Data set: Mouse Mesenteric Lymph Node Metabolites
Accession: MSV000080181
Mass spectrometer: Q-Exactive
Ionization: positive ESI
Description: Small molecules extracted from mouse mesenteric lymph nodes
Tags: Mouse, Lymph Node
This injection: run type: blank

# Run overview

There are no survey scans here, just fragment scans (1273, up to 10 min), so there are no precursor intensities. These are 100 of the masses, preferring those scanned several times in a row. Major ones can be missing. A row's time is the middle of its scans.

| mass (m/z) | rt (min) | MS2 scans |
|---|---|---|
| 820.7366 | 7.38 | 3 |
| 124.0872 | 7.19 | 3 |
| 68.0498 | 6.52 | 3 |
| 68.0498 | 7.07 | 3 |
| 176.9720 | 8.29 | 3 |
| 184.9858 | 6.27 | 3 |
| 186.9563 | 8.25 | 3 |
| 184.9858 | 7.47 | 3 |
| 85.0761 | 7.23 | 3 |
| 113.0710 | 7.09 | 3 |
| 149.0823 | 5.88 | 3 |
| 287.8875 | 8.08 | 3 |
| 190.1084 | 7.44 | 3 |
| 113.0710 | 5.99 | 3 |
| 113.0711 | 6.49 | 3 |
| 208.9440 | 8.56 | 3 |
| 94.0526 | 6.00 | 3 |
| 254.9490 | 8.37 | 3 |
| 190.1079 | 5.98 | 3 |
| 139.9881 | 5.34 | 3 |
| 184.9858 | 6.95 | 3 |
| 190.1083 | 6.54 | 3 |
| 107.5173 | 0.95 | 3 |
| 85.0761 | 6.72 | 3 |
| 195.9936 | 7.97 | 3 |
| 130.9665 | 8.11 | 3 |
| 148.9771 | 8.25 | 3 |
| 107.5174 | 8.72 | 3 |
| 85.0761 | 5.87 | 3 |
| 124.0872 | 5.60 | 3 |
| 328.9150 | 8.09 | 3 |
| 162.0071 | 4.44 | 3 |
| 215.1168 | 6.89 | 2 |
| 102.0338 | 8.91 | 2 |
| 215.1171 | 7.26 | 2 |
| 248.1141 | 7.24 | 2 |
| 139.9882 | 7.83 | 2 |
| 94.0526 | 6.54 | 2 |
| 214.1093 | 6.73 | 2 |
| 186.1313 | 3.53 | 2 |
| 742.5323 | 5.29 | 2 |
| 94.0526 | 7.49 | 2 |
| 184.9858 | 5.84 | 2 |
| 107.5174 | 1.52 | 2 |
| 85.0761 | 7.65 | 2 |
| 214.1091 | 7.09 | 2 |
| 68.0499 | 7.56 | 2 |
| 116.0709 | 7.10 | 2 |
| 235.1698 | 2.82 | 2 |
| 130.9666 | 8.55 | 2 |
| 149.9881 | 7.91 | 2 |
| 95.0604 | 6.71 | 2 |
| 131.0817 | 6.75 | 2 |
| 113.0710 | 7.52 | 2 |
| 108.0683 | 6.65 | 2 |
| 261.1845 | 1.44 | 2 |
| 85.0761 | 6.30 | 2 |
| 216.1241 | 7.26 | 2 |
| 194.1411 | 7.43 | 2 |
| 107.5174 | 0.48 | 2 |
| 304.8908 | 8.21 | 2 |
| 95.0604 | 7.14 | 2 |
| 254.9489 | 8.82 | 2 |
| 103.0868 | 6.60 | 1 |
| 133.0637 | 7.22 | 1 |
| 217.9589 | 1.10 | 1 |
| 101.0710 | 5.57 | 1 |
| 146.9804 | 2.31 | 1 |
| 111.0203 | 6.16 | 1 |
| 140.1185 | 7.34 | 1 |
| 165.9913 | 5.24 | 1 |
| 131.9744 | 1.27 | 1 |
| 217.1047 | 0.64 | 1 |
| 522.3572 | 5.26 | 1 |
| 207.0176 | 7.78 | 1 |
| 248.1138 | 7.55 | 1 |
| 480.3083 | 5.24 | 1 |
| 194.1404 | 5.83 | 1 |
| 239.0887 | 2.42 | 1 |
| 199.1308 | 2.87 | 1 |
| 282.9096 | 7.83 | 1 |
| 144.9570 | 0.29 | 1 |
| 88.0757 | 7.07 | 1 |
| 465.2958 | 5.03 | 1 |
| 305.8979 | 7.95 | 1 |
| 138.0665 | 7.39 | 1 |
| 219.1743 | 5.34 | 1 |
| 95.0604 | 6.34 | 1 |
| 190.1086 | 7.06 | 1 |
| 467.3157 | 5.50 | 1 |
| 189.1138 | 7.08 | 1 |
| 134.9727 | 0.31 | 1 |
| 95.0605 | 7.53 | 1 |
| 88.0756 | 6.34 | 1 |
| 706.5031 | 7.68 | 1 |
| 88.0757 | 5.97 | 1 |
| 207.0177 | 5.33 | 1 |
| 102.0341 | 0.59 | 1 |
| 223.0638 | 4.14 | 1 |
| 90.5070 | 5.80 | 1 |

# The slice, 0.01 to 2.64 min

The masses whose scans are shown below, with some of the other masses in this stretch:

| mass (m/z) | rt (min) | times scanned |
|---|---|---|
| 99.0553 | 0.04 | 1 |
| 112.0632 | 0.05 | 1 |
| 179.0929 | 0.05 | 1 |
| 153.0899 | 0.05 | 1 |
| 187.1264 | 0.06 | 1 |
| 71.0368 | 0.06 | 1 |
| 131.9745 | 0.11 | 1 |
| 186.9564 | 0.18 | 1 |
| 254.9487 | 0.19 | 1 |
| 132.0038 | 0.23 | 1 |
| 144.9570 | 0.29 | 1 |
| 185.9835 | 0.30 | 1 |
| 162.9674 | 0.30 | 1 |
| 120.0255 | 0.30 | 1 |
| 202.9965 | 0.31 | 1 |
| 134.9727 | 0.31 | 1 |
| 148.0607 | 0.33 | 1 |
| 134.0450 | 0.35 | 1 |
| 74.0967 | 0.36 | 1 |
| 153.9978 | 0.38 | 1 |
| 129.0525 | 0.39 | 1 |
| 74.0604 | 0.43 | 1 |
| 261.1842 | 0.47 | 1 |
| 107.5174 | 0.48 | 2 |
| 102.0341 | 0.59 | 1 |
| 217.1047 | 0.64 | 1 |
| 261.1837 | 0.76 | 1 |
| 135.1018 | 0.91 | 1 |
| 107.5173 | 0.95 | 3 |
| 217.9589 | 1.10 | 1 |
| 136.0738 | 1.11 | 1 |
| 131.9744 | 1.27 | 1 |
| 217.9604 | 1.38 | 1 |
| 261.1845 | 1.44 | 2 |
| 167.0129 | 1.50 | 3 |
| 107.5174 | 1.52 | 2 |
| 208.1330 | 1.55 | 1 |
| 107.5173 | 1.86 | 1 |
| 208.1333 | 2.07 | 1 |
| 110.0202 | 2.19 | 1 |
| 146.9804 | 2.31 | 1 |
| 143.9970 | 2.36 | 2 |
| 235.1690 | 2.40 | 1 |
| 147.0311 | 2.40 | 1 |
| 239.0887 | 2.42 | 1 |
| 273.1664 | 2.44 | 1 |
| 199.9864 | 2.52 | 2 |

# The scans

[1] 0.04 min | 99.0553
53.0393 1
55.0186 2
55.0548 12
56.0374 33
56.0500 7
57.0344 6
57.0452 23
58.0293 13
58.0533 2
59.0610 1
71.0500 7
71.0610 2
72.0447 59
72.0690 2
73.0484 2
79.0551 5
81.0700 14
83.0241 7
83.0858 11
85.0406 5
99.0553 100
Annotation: The ion is C4H7N2O+. Confidence 0.99.
Peaks: 56.0500 C3H6N+ loss of HNCO; 57.0344 C3H5O+ loss of CH2N2; 57.0452 C2H5N2+ loss of C2H2O; 58.0293 C2H4NO+ loss of C2H3N; 72.0447 C3H6NO+ loss of HCN; 83.0241 C3H3N2O+ loss of CH4; 85.0406 C3H5N2O+ loss of CH2; 99.0553 C4H7N2O+ (precursor)
Candidates for C4H7N2O [M]+, with the chance of each: 4,5-dimethyl-1,2,4-oxadiazol-4-ium, Cc1onc[n+]1C, p=0.12; 3,5-dimethyloxadiazol-3-ium, Cc1c[n+](C)no1, p=0.10; 3,5-dimethyl-1,3,4-oxadiazol-3-ium, Cc1n[n+](C)co1, p=0.06; 2,3-dimethyl-1,3,4-oxadiazol-3-ium, Cc1ocn[n+]1C, p=0.05; Cc1nc[n+](C)o1 (in silico), p=0.03; none of these, p=0.64

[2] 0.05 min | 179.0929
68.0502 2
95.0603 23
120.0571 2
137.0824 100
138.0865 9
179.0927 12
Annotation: Likely formula C8H10N4O ([M+H]+, ion C8H11N4O+). Confidence 0.91.
Peaks: 95.0603 C5H7N2+ loss of C3H4N2O; 137.0824 C6H9N4+ loss of C2H2O; 179.0927 C8H11N4O+ (precursor)

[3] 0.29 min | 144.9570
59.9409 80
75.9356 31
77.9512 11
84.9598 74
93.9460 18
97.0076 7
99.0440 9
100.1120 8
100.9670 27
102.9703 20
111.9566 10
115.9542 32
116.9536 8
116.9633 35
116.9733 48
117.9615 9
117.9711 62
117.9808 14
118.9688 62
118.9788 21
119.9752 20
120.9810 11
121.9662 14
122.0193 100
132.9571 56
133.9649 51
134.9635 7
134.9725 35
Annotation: Likely inorganic or metal-containing ion. This scan alone may not settle the call. Confidence 0.78.

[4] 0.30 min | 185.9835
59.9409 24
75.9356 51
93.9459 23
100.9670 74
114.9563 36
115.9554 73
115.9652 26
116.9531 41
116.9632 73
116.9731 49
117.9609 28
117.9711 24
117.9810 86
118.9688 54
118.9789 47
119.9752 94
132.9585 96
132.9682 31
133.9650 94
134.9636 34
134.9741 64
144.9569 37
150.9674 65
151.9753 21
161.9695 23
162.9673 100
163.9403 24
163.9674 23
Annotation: Likely inorganic or metal-containing ion. Confidence 0.80.

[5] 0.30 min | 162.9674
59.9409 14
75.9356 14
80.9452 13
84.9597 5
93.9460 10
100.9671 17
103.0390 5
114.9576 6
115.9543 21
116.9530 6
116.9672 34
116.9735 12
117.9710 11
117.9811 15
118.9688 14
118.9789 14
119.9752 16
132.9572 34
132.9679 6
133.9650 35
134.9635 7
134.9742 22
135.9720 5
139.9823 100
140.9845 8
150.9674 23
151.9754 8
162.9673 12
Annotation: Likely inorganic or metal-containing ion. Confidence 0.80.

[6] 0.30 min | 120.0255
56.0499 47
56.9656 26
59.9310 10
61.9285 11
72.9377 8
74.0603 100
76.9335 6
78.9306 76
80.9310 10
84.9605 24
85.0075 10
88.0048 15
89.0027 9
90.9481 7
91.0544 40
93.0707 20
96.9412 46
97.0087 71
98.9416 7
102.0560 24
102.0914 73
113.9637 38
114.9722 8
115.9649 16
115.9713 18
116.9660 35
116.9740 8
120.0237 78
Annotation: No confident match or formula.

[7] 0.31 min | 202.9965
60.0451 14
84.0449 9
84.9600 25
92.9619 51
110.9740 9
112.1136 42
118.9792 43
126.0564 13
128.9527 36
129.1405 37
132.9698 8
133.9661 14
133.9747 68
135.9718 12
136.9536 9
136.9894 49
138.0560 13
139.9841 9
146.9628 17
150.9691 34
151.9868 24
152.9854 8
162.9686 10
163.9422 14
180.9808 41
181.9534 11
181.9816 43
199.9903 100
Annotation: No confident match or formula.

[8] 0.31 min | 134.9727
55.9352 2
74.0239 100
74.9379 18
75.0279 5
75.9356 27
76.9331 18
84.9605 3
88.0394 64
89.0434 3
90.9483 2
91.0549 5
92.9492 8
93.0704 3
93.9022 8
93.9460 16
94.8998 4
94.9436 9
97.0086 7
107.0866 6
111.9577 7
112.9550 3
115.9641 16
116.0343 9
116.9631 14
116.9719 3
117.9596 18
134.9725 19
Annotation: Likely inorganic or metal-containing ion. Confidence 0.80.

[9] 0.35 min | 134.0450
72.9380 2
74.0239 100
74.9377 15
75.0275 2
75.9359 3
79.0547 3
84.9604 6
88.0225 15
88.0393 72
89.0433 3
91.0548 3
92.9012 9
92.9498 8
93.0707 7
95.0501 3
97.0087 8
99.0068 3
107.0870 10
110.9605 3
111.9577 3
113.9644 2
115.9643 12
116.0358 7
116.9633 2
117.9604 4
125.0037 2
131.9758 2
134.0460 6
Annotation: [M+H]+ of C4H7NO4, probably Aspartic acid, NC(CC(=O)O)C(=O)O. Confidence 0.83.
Peaks: 74.0239 C2H4NO2+ loss of C2H4O2; 88.0393 C3H6NO2+ loss of CH2O2; 116.0358 C4H6NO3+ loss of H2O; 134.0460 C4H8NO4+ (precursor)
Candidates for C4H7NO4 [M+H]+, with the chance of each: Aspartic acid, NC(CC(=O)O)C(=O)O, p=0.83; none of these, p=0.17

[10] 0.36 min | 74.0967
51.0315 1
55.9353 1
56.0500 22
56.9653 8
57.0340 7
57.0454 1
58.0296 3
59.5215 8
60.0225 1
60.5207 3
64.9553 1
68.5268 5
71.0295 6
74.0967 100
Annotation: Tentative composition C4H12N+.

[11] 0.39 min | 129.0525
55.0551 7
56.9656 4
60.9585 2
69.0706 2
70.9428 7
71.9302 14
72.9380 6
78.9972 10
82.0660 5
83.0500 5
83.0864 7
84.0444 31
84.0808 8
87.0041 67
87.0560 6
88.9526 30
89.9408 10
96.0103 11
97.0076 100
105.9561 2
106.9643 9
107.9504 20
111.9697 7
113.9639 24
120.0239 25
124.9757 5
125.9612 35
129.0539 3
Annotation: Tentative composition C4H10NaO3+. This spectrum alone may not be enough to confirm it. Some main peaks are unassigned, so the spectrum may be mixed.

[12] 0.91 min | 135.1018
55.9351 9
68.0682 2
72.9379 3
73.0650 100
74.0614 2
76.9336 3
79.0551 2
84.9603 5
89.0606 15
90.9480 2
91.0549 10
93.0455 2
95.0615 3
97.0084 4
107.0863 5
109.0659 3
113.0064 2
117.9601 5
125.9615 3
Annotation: [M+H]+ of C6H14O3, probably 2-(2-Ethoxyethoxy)ethanol, CCOCCOCCO. Confidence 0.80.
Peaks: 73.0650 C4H9O+ (*CCOCC); 89.0606 C4H9O2+ loss of C2H6O
Candidates for C6H14O3 [M+H]+, with the chance of each: 2-(2-Ethoxyethoxy)ethanol, CCOCCOCCO, p=0.80; none of these, p=0.20

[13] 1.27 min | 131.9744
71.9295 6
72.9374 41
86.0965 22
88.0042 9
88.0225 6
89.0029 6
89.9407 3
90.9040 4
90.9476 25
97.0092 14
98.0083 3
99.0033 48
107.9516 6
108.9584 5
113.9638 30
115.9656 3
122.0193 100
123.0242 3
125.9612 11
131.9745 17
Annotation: Likely inorganic or metal-containing ion. Confidence 0.80.

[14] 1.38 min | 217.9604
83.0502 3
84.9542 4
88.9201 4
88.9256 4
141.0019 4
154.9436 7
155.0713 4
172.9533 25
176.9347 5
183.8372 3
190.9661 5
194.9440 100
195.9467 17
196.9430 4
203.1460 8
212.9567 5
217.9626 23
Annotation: Likely inorganic or metal-containing ion. Confidence 0.80.

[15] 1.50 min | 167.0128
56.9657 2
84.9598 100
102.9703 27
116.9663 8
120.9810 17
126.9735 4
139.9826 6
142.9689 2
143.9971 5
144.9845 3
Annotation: Likely inorganic or metal-containing ion. Confidence 0.80.

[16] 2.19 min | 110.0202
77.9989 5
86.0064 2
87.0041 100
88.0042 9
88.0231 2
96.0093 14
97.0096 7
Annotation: Likely inorganic or metal-containing ion. Confidence 0.81.

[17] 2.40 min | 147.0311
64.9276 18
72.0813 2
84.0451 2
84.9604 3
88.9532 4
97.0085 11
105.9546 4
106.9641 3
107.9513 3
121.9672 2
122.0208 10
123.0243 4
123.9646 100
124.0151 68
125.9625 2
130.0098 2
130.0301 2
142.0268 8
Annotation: Likely inorganic or metal-containing ion. This scan alone may not settle the call. Confidence 0.76.

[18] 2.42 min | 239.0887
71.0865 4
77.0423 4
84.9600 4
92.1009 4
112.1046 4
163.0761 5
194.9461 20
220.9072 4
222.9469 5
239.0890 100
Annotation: Tentative composition C10H16NaO5+. This ion alone may not settle the call.

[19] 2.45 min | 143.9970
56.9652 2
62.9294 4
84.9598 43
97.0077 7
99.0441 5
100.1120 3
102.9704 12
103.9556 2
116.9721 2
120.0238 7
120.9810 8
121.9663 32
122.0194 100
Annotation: Likely inorganic or metal-containing ion. Confidence 0.80.

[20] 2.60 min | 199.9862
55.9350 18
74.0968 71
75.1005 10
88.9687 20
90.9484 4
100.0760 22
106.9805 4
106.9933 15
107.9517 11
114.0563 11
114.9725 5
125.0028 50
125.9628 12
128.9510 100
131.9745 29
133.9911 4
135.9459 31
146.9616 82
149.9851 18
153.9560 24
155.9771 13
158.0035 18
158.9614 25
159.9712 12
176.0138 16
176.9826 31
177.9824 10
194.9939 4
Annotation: Likely inorganic or metal-containing ion. Confidence 0.80.

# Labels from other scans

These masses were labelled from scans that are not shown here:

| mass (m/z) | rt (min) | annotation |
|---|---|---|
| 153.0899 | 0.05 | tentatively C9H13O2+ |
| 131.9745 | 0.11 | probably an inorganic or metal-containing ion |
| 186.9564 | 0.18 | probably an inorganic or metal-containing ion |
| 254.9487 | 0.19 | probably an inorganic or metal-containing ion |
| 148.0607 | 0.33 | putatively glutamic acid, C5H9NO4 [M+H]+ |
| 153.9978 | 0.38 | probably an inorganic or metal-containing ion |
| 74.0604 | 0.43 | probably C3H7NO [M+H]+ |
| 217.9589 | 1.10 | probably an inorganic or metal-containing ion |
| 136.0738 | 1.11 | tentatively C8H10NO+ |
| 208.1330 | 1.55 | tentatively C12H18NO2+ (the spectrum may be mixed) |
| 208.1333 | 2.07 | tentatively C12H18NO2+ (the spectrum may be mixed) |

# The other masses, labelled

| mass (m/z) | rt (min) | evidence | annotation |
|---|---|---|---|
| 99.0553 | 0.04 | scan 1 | C4H7N2O+ |
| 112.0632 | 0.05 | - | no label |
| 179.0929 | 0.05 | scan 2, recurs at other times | probably C8H10N4O [M+H]+ (perhaps background, or a peak's tail) |
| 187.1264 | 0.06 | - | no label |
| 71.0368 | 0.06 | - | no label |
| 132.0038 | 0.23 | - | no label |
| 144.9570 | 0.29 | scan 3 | probably an inorganic or metal-containing ion |
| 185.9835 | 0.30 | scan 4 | probably an inorganic or metal-containing ion |
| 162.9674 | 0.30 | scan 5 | probably an inorganic or metal-containing ion |
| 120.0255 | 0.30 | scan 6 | no label |
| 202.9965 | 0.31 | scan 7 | no label |
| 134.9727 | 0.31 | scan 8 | probably an inorganic or metal-containing ion |
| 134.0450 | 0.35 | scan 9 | likely Aspartic acid, C4H7NO4 [M+H]+ |
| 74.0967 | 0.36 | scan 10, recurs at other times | tentatively C4H12N+ (perhaps background, or a peak's tail) |
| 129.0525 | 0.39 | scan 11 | tentatively C4H10NaO3+ (the spectrum may be mixed) |
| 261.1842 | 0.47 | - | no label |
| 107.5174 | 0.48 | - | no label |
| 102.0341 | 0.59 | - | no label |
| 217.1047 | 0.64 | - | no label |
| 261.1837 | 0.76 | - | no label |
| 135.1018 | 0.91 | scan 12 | likely 2-(2-Ethoxyethoxy)ethanol, C6H14O3 [M+H]+, usually a lab contaminant |
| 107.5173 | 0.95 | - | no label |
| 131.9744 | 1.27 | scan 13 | probably an inorganic or metal-containing ion |
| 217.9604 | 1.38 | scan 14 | probably an inorganic or metal-containing ion |
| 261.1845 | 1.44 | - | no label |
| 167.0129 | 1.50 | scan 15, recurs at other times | probably an inorganic or metal-containing ion (perhaps background, or a peak's tail) |
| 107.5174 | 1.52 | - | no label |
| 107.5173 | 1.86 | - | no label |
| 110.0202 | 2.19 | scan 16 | probably an inorganic or metal-containing ion |
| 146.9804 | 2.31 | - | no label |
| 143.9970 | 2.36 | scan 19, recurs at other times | probably an inorganic or metal-containing ion (perhaps background, or a peak's tail) |
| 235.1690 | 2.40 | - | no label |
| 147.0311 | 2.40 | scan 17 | probably an inorganic or metal-containing ion |
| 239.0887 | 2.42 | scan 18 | tentatively C10H16NaO5+ |
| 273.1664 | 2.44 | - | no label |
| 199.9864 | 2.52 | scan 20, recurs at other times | probably an inorganic or metal-containing ion (perhaps background, or a peak's tail) |